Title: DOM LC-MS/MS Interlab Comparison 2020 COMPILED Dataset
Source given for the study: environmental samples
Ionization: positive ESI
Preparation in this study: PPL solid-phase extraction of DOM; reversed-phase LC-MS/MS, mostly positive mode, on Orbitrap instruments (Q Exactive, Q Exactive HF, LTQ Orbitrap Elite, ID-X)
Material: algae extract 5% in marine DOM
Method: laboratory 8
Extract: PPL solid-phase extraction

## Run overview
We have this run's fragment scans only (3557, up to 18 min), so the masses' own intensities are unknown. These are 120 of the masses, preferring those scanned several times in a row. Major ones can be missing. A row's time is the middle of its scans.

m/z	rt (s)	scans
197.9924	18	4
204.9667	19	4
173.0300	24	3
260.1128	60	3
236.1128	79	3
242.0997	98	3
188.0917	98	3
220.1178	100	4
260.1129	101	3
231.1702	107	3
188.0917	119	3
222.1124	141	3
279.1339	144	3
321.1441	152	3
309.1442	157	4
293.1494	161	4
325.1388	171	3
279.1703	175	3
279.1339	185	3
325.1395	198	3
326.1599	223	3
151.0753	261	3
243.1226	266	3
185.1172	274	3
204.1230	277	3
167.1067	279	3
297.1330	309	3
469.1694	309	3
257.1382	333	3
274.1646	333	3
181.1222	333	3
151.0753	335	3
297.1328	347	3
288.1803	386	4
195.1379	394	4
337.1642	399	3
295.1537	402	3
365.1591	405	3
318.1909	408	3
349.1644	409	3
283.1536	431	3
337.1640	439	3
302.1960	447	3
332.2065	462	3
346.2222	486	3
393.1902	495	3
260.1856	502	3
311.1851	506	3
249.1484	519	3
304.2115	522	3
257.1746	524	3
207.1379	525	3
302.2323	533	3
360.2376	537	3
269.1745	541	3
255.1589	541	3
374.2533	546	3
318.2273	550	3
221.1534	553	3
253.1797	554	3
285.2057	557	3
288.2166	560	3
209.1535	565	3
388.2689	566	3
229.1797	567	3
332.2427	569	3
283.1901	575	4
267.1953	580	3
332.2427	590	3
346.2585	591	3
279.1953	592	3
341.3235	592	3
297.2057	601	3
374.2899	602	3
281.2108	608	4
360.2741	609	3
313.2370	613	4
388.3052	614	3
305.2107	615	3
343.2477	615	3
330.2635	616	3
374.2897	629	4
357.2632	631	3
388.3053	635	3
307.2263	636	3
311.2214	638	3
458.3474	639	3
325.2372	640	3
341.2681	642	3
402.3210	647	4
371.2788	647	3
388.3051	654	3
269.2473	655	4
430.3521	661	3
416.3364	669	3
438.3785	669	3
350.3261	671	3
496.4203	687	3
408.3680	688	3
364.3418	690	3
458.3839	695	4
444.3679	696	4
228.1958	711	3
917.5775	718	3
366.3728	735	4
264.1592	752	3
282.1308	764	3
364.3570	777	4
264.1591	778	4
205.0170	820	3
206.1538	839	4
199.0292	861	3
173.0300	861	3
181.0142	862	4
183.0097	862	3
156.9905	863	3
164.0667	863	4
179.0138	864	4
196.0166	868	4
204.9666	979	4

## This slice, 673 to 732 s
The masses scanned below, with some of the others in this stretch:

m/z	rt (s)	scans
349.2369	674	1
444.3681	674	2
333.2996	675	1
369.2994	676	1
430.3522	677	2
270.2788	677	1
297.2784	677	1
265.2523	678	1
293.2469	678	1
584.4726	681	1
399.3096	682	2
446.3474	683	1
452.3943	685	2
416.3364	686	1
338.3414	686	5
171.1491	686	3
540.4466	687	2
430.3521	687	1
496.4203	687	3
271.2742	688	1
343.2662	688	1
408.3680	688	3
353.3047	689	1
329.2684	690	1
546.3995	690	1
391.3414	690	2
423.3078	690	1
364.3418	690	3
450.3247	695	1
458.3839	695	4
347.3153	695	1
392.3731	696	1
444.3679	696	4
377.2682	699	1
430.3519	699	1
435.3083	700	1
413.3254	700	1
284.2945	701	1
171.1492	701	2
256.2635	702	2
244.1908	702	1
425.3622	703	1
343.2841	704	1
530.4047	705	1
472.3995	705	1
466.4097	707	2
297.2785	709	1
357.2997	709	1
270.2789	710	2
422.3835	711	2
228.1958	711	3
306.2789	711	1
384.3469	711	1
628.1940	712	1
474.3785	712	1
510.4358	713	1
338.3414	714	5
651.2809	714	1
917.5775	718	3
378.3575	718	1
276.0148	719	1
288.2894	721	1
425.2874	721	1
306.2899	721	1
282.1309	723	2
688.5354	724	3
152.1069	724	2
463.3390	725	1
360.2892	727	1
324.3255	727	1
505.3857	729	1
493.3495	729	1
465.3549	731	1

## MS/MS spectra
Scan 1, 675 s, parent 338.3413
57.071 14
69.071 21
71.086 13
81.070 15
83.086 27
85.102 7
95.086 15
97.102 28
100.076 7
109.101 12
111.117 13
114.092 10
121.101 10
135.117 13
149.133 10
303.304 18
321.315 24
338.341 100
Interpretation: Likely formula C22H43NO ([M+H]+, ion C22H44NO+). (p = 0.95).
Peak assignments:
338.341 = precursor
321.315 = C22H41O+ (loss of NH3)
303.304 = C22H39+ (loss of H2O + NH3)
149.133 = C11H17+
135.117 = C10H15+
121.101 = C9H13+
114.092 = C6H12NO+
111.117 = C8H15+
109.101 = C8H13+
100.076 = C5H10NO+
97.102 = C7H13+
95.086 = C7H11+
85.102 = C6H13+
83.086 = C6H11+
81.070 = C6H9+
71.086 = C5H11+
69.071 = C5H9+
57.071 = C4H9+

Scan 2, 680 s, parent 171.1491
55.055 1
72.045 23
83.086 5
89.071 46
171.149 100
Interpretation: Likely formula C9H18N2O ([M+H]+, ion C9H19N2O+). (p = 0.91).
Peak assignments:
171.149 = precursor
89.071 = C3H9N2O+ (loss of C6H10)
83.086 = C6H11+ (loss of C3H8N2O)
72.045 = C3H6NO+ (loss of C6H13N)
Possible structures for C9H18N2O [M+H]+ (probability):
3-Cyclohexyl-1,1-dimethylurea, CN(C)C(=O)NC1CCCCC1, p=0.28
none of these, p=0.72

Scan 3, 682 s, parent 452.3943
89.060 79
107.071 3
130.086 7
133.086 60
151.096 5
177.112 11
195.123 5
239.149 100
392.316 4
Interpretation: Likely CCCCCCCCCCCCCCOCCOCCOCCOCCOCCO or a close isomer (C24H50O6, [M+NH4]+). (p = 0.75). Class: Organooxygen compounds.
Peak assignments:
239.149 = C10H23O6+
195.123 = C8H19O5+
151.096 = C6H15O4+

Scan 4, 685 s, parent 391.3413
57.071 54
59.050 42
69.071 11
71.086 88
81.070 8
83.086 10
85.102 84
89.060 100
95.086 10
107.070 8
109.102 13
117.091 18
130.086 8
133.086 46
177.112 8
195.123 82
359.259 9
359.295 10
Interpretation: Likely formula C22H46O5 ([M+H]+, ion C22H47O5+). (p = 0.94). Class: Organooxygen compounds.
Peak assignments:
195.123 = C8H19O5+ (loss of C14H28)
117.091 = C6H13O2+
109.102 = C8H13+
107.070 = C4H11O3+
95.086 = C7H11+
85.102 = C6H13+
83.086 = C6H11+
81.070 = C6H9+
71.086 = C5H11+
69.071 = C5H9+
59.050 = C3H7O+
57.071 = C4H9+
Possible structures for C22H46O5 [M+H]+ (probability):
2-[2-[2-(2-tetradecoxyethoxy)ethoxy]ethoxy]ethanol, CCCCCCCCCCCCCCOCCOCCOCCOCCO, p=0.60
none of these, p=0.40

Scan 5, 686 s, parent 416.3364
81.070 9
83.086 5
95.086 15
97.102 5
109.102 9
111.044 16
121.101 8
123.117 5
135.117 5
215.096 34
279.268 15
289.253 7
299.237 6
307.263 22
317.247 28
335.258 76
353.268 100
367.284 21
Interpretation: Likely formula C23H42O5 ([M+NH4]+, ion C23H46NO5+). (p = 0.98).
Peak assignments:
367.284 = C22H39O4+
353.268 = C21H37O4+
335.258 = C21H35O3+
317.247 = C21H33O2+
307.263 = C20H35O2+
299.237 = C21H31O+
289.253 = C20H33O+
279.268 = C19H35O+ (loss of C4H11NO4)
135.117 = C10H15+
123.117 = C9H15+
121.101 = C9H13+
111.044 = C6H7O2+
109.102 = C8H13+
97.102 = C7H13+
95.086 = C7H11+
83.086 = C6H11+
81.070 = C6H9+

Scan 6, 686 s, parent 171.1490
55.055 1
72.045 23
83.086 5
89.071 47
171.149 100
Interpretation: Likely formula C9H18N2O ([M+H]+, ion C9H19N2O+). (p = 0.90).
Peak assignments:
171.149 = precursor
89.071 = C3H9N2O+ (loss of C6H10)
83.086 = C6H11+ (loss of C3H8N2O)
72.045 = C3H6NO+ (loss of C6H13N)
Possible structures for C9H18N2O [M+H]+ (probability):
3-Cyclohexyl-1,1-dimethylurea, CN(C)C(=O)NC1CCCCC1, p=0.28
none of these, p=0.72

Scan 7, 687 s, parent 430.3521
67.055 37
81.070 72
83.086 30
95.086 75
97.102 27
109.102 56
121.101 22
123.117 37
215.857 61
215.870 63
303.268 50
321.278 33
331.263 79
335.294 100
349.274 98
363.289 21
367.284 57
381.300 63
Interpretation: Likely formula C24H44O5 ([M+NH4]+, ion C24H48NO5+). (p = 0.97).
Peak assignments:
381.300 = C23H41O4+
367.284 = C22H39O4+
363.289 = C23H39O3+
349.274 = C22H37O3+
335.294 = C22H39O2+
331.263 = C22H35O2+
303.268 = C21H35O+
123.117 = C9H15+
121.101 = C9H13+
109.102 = C8H13+
97.102 = C7H13+
95.086 = C7H11+
83.086 = C6H11+
81.070 = C6H9+
67.055 = C5H7+

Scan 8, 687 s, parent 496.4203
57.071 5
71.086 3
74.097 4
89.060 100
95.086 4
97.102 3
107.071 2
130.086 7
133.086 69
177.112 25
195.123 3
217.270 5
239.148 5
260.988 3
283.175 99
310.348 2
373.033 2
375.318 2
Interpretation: Likely formula C26H54O7 ([M+NH4]+, ion C26H58NO7+). (p = 0.90).
Peak assignments:
283.175 = C12H27O7+
57.071 = C4H9+

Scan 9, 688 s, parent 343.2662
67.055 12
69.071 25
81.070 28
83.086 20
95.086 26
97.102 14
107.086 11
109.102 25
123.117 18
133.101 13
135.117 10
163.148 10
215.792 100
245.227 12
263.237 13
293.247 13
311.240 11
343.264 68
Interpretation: Precursor loses CH4O to 311.240. By mass alone: 135.117 C10H15+, 133.101 C10H13+, 123.117 C9H15+, 109.102 C8H13+, 107.086 C8H11+, 97.102 C7H13+, 95.086 C7H11+, 83.086 C6H11+, 81.070 C6H9+, 69.071 C5H9+, 67.055 C5H7+. No formula scored well. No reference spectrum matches.

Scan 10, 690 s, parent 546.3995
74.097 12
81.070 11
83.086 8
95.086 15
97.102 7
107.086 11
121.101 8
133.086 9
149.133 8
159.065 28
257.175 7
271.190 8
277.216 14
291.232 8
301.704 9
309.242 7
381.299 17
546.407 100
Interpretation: Candidate ion formulas, none certain: C29H56NO8+, score 0.87. Under C29H56NO8+: peaks explained: 381.299 C23H41O4+, 291.232 C19H31O2+, 277.216 C18H29O2+, 271.190 C15H27O4+, 257.175 C14H25O4+, 159.065 C7H11O4+, 149.133 C11H17+, 121.101 C9H13+, 107.086 C8H11+, 97.102 C7H13+, 95.086 C7H11+, 83.086 C6H11+, 81.070 C6H9+. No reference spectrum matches.

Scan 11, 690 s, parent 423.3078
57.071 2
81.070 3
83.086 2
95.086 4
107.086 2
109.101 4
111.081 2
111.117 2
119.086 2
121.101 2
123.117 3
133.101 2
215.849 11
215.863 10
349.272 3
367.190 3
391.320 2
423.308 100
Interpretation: By mass alone: 133.101 C10H13+, 123.117 C9H15+, 121.101 C9H13+, 119.086 C9H11+, 111.117 C8H15+, 111.081 C7H11O+, 109.101 C8H13+, 107.086 C8H11+, 95.086 C7H11+, 83.086 C6H11+, 81.070 C6H9+. No formula scored well. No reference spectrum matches.

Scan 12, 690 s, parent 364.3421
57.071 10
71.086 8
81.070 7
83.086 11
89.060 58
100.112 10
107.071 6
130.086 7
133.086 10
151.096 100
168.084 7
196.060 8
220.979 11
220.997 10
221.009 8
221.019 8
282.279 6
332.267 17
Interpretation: Best ion formula, uncertain: C20H46NO4+. (p = 0.72).
Peak assignments:
282.279 = C18H36NO+
151.096 = C6H15O4+
107.071 = C4H11O3+
83.086 = C6H11+
81.070 = C6H9+
71.086 = C5H11+
57.071 = C4H9+
Possible structures for C20H42O4 [M+NH4]+ (probability):
2-[2-(2-tetradecoxyethoxy)ethoxy]ethanol, CCCCCCCCCCCCCCOCCOCCOCCO, p=0.25
2-[2-(2-tetradecan-2-yloxyethoxy)ethoxy]ethanol, CCCCCCCCCCCCC(C)OCCOCCOCCO, p=0.06
none of these, p=0.69

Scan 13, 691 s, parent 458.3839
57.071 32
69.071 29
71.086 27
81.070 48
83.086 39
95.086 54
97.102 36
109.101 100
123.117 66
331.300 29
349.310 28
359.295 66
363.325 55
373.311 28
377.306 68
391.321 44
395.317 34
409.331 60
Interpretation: Ion formula C26H52NO5+; adduct and structure open. (p = 1.00).
Peak assignments:
409.331 = C25H45O4+
395.317 = C24H43O4+
391.321 = C25H43O3+
377.306 = C24H41O3+
373.311 = C25H41O2+
363.325 = C24H43O2+
359.295 = C24H39O2+
349.310 = C23H41O2+
331.300 = C23H39O+
123.117 = C9H15+
109.101 = C8H13+
97.102 = C7H13+
95.086 = C7H11+
83.086 = C6H11+
81.070 = C6H9+
71.086 = C5H11+
69.071 = C5H9+
57.071 = C4H9+

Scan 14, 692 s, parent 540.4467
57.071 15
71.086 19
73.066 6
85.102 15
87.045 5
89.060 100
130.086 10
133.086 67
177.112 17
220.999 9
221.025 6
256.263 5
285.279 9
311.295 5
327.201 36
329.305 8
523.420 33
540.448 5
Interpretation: Tentatively CCCCCCCCCCCCCCOCCOCCOCCOCCOCCOCCOCCO or a related isomer (C28H58O8, [M+NH4]+). (p = 0.57). Class: Organooxygen compounds.
Peak assignments:
540.448 = precursor
523.420 = C28H59O8+ (loss of NH3)
327.201 = C14H31O8+
285.279 = C18H37O2+
256.263 = C16H34NO+
87.045 = C4H7O2+
85.102 = C6H13+
73.066 = C4H9O+
71.086 = C5H11+
57.071 = C4H9+

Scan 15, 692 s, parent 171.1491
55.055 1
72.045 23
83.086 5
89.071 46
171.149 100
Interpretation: Likely formula C9H18N2O ([M+H]+, ion C9H19N2O+). (p = 0.90).
Peak assignments:
171.149 = precursor
89.071 = C3H9N2O+ (loss of C6H10)
83.086 = C6H11+ (loss of C3H8N2O)
72.045 = C3H6NO+ (loss of C6H13N)
Possible structures for C9H18N2O [M+H]+ (probability):
3-Cyclohexyl-1,1-dimethylurea, CN(C)C(=O)NC1CCCCC1, p=0.28
none of these, p=0.72

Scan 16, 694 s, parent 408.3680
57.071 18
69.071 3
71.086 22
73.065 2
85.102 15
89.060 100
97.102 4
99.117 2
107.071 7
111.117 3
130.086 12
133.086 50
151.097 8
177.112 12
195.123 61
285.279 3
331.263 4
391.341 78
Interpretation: Comes out with scan 4, and the two masses fit one molecule, C22H46O5, as [M+H]+ there and [M+NH4]+ here. Tentatively 2-[2-[2-(2-tetradecoxyethoxy)ethoxy]ethoxy]ethanol, CCCCCCCCCCCCCCOCCOCCOCCOCCO or a related isomer (C22H46O5, [M+NH4]+). (p = 0.68). Class: Organooxygen compounds.
Peak assignments:
391.341 = C22H47O5+ (loss of NH3)
195.123 = C8H19O5+
151.097 = C6H15O4+
107.071 = C4H11O3+
85.102 = C6H13+
71.086 = C5H11+
57.071 = C4H9+

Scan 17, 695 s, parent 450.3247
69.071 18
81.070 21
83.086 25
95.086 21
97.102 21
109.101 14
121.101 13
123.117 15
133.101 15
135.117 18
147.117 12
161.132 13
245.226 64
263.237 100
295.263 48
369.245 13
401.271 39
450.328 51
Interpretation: Best ion formula, uncertain: C23H48NO5S+. (p = 0.73).
Peak assignments:
450.328 = precursor
369.245 = C21H37O3S+
295.263 = C19H35O2+
245.226 = C18H29+
161.132 = C12H17+
147.117 = C11H15+
135.117 = C10H15+
133.101 = C10H13+
123.117 = C9H15+
121.101 = C9H13+
109.101 = C8H13+
97.102 = C7H13+
95.086 = C7H11+
83.086 = C6H11+
81.070 = C6H9+
69.071 = C5H9+

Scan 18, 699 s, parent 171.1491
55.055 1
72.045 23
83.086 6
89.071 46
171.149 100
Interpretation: Likely formula C9H18N2O ([M+H]+, ion C9H19N2O+). (p = 0.90).
Peak assignments:
171.149 = precursor
89.071 = C3H9N2O+ (loss of C6H10)
83.086 = C6H11+ (loss of C3H8N2O)
72.045 = C3H6NO+ (loss of C6H13N)
Possible structures for C9H18N2O [M+H]+ (probability):
3-Cyclohexyl-1,1-dimethylurea, CN(C)C(=O)NC1CCCCC1, p=0.28
none of these, p=0.72

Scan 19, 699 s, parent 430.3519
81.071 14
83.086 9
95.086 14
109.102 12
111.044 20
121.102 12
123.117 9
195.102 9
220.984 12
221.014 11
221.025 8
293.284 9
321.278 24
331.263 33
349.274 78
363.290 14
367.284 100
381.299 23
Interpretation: Likely formula C24H44O5 ([M+NH4]+, ion C24H48NO5+). (p = 0.98).
Peak assignments:
367.284 = C22H39O4+
363.290 = C23H39O3+
349.274 = C22H37O3+
331.263 = C22H35O2+
293.284 = C20H37O+ (loss of C4H11NO4)
195.102 = C11H15O3+
123.117 = C9H15+
121.102 = C9H13+
111.044 = C6H7O2+
109.102 = C8H13+
95.086 = C7H11+
83.086 = C6H11+
81.071 = C6H9+
Possible structures for C24H44O5 [M+NH4]+ (probability):
CCCCCCCCCCCCCCCCC1(OC)C=CC(CC(=O)OC)OO1, p=0.17
none of these, p=0.83

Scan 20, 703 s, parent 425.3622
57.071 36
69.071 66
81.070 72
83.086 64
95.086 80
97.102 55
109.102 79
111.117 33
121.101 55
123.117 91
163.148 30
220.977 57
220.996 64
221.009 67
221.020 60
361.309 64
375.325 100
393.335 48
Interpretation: Tentatively dimethyl tetracos-12-enedioate, COC(=O)CCCCCCCCCCC=CCCCCCCCCCCC(=O)OC or a related isomer (C26H48O4, [M+H]+). (p = 0.51).
Peak assignments:
375.325 = C25H43O2+
163.148 = C12H19+
123.117 = C9H15+
121.101 = C9H13+
111.117 = C8H15+
109.102 = C8H13+
97.102 = C7H13+
95.086 = C7H11+
83.086 = C6H11+
81.070 = C6H9+
69.071 = C5H9+
57.071 = C4H9+
Possible structures for C26H48O4 [M+H]+ (probability):
dimethyl tetracos-12-enedioate, COC(=O)CCCCCCCCCCC=CCCCCCCCCCCC(=O)OC, p=0.41
3-tert-butyl-4-(7-methoxy-7-oxoheptyl)tetradec-5-enoic acid, CCCCCCCCC=CC(CCCCCCC(=O)OC)C(CC(=O)O)C(C)(C)C, p=0.03
3-tert-butyl-4-(8-methoxy-8-oxooctyl)tridec-5-enoic acid, CCCCCCCC=CC(CCCCCCCC(=O)OC)C(CC(=O)O)C(C)(C)C, p=0.03
none of these, p=0.53

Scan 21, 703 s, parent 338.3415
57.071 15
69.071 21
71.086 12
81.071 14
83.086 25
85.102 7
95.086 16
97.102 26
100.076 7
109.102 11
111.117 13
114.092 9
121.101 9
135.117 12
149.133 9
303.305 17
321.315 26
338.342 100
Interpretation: Likely formula C22H43NO ([M+H]+, ion C22H44NO+). (p = 0.96).
Peak assignments:
338.342 = precursor
321.315 = C22H41O+ (loss of NH3)
303.305 = C22H39+ (loss of H2O + NH3)
149.133 = C11H17+
135.117 = C10H15+
121.101 = C9H13+
114.092 = C6H12NO+
111.117 = C8H15+
109.102 = C8H13+
100.076 = C5H10NO+
97.102 = C7H13+
95.086 = C7H11+
85.102 = C6H13+
83.086 = C6H11+
81.071 = C6H9+
71.086 = C5H11+
69.071 = C5H9+
57.071 = C4H9+

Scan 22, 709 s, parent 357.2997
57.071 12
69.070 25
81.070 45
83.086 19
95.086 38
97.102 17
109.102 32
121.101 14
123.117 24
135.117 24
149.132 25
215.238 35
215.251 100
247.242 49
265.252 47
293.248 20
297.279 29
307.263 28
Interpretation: Likely formula C21H40O4 ([M+H]+, ion C21H41O4+). (p = 0.91).
Peak assignments:
307.263 = C20H35O2+
297.279 = C19H37O2+ (loss of C2H4O2)
293.248 = C19H33O2+
265.252 = C18H33O+ (loss of C3H8O3)
247.242 = C18H31+
215.238 = C14H31O+ (loss of C7H10O3)
149.132 = C11H17+
135.117 = C10H15+
123.117 = C9H15+
121.101 = C9H13+
109.102 = C8H13+
97.102 = C7H13+
95.086 = C7H11+
83.086 = C6H11+
81.070 = C6H9+
69.070 = C5H9+
57.071 = C4H9+

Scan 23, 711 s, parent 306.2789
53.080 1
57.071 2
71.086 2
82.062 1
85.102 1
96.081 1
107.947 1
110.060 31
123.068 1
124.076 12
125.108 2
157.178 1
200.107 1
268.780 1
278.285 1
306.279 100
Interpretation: Tentatively 4-(tetradecylamino)phenol, CCCCCCCCCCCCCCNc1ccc(O)cc1 or a related isomer (C20H35NO, [M+H]+). (p = 0.62). Class: Organonitrogen compounds.
Peak assignments:
306.279 = precursor
124.076 = C7H10NO+ (loss of C13H26)
110.060 = C6H8NO+ (loss of C14H28)
85.102 = C6H13+
71.086 = C5H11+
57.071 = C4H9+

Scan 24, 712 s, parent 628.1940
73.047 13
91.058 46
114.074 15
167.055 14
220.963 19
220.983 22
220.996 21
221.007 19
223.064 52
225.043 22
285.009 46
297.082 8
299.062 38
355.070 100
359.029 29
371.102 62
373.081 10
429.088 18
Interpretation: Likely siloxane background ion. (p = 0.95)

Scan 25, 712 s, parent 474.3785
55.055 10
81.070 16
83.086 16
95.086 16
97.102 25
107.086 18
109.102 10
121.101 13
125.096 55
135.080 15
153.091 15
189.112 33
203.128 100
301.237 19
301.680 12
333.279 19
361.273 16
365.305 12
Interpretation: Likely formula C26H48O6 ([M+NH4]+, ion C26H52NO6+). (p = 0.76).
Peak assignments:
365.305 = C23H41O3+
301.237 = C17H33O4+ (loss of C9H19NO2)
203.128 = C10H19O4+
189.112 = C9H17O4+
153.091 = C9H13O2+
135.080 = C9H11O+
125.096 = C8H13O+
121.101 = C9H13+
109.102 = C8H13+
107.086 = C8H11+
97.102 = C7H13+
95.086 = C7H11+
83.086 = C6H11+
81.070 = C6H9+
55.055 = C4H7+

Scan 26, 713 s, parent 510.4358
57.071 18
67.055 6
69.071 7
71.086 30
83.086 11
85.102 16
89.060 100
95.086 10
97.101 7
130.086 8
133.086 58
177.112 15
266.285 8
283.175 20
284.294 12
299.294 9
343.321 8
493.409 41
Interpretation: Tentatively CCCCCCCCCCCCCCCOCCOCCOCCOCCOCCOCCO or a related isomer (C27H56O7, [M+NH4]+). (p = 0.54).
Peak assignments:
493.409 = C27H57O7+ (loss of NH3)
283.175 = C12H27O7+
266.285 = C18H36N+
97.101 = C7H13+
95.086 = C7H11+
85.102 = C6H13+
83.086 = C6H11+
71.086 = C5H11+
69.071 = C5H9+
67.055 = C5H7+
57.071 = C4H9+

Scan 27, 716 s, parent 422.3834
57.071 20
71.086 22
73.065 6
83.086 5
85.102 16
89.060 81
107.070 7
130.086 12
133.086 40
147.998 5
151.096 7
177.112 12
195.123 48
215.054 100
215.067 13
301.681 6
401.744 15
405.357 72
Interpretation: Ion formula C23H52NO5+; adduct and structure open. (p = 0.99). Class: Organooxygen compounds.
Peak assignments:
405.357 = C23H49O5+ (loss of NH3)
195.123 = C8H19O5+
151.096 = C6H15O4+
107.070 = C4H11O3+
85.102 = C6H13+
83.086 = C6H11+
73.065 = C4H9O+
71.086 = C5H11+
57.071 = C4H9+

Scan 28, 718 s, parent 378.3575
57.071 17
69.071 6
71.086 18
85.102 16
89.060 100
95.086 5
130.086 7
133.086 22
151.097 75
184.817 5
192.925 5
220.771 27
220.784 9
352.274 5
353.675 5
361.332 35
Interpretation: Tentatively 2-[2-(2-pentadecoxyethoxy)ethoxy]ethanol, CCCCCCCCCCCCCCCOCCOCCOCCO or a related isomer (C21H44O4, [M+NH4]+). (p = 0.62). Class: Organooxygen compounds.
Peak assignments:
361.332 = C21H45O4+ (loss of NH3)
151.097 = C6H15O4+
95.086 = C7H11+
85.102 = C6H13+
71.086 = C5H11+
69.071 = C5H9+
57.071 = C4H9+

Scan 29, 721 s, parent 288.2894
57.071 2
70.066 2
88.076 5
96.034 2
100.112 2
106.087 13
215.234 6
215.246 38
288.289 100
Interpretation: Ion formula C17H38NO2+; adduct and structure open.

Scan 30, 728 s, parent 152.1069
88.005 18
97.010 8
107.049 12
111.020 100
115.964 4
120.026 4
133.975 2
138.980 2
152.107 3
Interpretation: Best ion formula, uncertain: C9H14NO+. Some main peaks are unassigned, so the spectrum may be mixed.

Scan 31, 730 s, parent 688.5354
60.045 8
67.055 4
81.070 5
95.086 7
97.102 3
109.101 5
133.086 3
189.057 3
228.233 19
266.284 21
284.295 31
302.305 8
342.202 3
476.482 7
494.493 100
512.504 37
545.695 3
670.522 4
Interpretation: Likely alpha-glucuronyl ceramide, CCCCCCCCCCCCCCCC(O)C(COC1OC(C(=O)O)C(O)C(O)C1O)NC(=O)CCCCCCCCCCCCC or a close isomer (C38H73NO9, [M+H]+). (p = 0.75).
Peak assignments:
512.504 = C32H66NO3+ (loss of C6H8O6)
494.493 = C32H64NO2+ (loss of C6H10O7)
476.482 = C32H62NO+
302.305 = C18H40NO2+
284.295 = C18H38NO+
266.284 = C18H36N+
228.233 = C14H30NO+
109.101 = C8H13+
95.086 = C7H11+
81.070 = C6H9+
60.045 = C2H6NO+

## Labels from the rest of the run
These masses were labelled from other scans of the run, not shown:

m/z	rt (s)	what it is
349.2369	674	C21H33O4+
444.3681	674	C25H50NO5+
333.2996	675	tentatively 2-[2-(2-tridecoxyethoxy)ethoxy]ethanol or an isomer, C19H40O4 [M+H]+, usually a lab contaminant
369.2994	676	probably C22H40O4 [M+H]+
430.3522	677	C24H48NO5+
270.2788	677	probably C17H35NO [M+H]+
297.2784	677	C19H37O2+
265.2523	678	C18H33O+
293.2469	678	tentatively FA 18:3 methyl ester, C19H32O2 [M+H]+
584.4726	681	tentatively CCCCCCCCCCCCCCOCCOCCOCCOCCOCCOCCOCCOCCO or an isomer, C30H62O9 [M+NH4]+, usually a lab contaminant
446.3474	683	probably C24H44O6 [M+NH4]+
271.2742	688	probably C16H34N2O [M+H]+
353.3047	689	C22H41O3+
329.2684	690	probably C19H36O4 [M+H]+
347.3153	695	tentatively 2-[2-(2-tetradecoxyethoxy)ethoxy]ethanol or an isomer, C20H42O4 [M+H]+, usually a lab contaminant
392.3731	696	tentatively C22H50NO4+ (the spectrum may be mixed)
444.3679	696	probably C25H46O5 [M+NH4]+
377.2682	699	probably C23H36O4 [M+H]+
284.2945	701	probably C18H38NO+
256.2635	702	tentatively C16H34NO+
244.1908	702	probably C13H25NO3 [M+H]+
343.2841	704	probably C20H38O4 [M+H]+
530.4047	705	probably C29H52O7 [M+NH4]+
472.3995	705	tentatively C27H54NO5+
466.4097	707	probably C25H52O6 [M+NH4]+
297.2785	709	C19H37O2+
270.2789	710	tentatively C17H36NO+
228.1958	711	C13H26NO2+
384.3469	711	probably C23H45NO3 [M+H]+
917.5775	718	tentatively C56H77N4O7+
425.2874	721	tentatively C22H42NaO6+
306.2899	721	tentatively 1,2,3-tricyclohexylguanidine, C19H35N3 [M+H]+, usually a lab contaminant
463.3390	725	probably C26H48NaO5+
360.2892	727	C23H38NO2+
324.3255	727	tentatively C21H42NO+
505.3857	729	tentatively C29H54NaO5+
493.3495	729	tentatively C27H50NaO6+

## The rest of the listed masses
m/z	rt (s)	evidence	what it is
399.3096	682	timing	probably [M+H]+ of the molecule that gives 416.3364 (C23H42O5)
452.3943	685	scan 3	likely CCCCCCCCCCCCCCOCCOCCOCCOCCOCCO or an isomer, C24H50O6 [M+NH4]+, usually a lab contaminant
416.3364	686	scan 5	probably C23H42O5 [M+NH4]+
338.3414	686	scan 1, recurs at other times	probably C22H43NO [M+H]+ (perhaps background, or a peak's tail)
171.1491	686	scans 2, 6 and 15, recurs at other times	probably C9H18N2O [M+H]+ (perhaps background, or a peak's tail)
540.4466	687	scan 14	tentatively CCCCCCCCCCCCCCOCCOCCOCCOCCOCCOCCOCCO or an isomer, C28H58O8 [M+NH4]+, usually a lab contaminant
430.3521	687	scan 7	probably C24H44O5 [M+NH4]+
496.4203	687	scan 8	probably C26H54O7 [M+NH4]+, in a PEG-type series, so probably a contaminant
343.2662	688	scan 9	no label
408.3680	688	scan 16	tentatively 2-[2-[2-(2-tetradecoxyethoxy)ethoxy]ethoxy]ethanol or an isomer, C22H46O5 [M+NH4]+, usually a lab contaminant
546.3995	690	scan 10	no label
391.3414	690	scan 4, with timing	probably [M+H]+ of the molecule that gives 408.3680 (C22H46O5), usually a lab contaminant
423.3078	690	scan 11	no label
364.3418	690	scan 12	tentatively C20H46NO4+, in a PEG-type series, so probably a contaminant
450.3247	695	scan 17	tentatively C23H48NO5S+
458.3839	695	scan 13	C26H52NO5+
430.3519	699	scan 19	probably C24H44O5 [M+NH4]+
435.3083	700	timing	probably [M+Na]+ of the molecule that gives 430.3519 (C24H44O5)
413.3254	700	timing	probably [M+H]+ of the molecule that gives 430.3519 (C24H44O5)
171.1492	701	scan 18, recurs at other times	probably C9H18N2O [M+H]+ (perhaps background, or a peak's tail)
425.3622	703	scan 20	tentatively dimethyl tetracos-12-enedioate or an isomer, C26H48O4 [M+H]+
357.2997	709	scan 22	probably C21H40O4 [M+H]+
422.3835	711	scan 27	C23H52NO5+
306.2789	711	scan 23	tentatively 4-(tetradecylamino)phenol or an isomer, C20H35NO [M+H]+
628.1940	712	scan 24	probably a siloxane background ion
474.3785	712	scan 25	probably C26H48O6 [M+NH4]+
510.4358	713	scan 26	tentatively CCCCCCCCCCCCCCCOCCOCCOCCOCCOCCOCCO or an isomer, C27H56O7 [M+NH4]+, usually a lab contaminant
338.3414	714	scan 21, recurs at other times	probably C22H43NO [M+H]+ (perhaps background, or a peak's tail)
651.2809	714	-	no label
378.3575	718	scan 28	tentatively 2-[2-(2-pentadecoxyethoxy)ethoxy]ethanol or an isomer, C21H44O4 [M+NH4]+, usually a lab contaminant
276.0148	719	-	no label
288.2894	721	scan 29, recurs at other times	probably C17H38NO2+ (perhaps background, or a peak's tail)
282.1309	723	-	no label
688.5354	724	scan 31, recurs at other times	likely alpha-glucuronyl ceramide or an isomer, C38H73NO9 [M+H]+ (perhaps background, or a peak's tail)
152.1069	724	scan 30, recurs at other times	tentatively C9H14NO+ (the spectrum may be mixed) (perhaps background, or a peak's tail)
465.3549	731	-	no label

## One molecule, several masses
- At 686 s, 2 masses probably come from one molecule, C23H42O5: 416.3364 [M+NH4]+ and 399.3096 [M+H]+.
- At 688 s, 2 masses probably come from one molecule, tentatively 2-[2-[2-(2-tetradecoxyethoxy)ethoxy]ethoxy]ethanol or an isomer (C22H46O5), usually a lab contaminant: 408.3680 [M+NH4]+ and 391.3414 [M+H]+.
- At 699 s, 3 masses probably come from one molecule, C24H44O5: 430.3519 [M+NH4]+, 413.3254 [M+H]+ and 435.3083 [M+Na]+.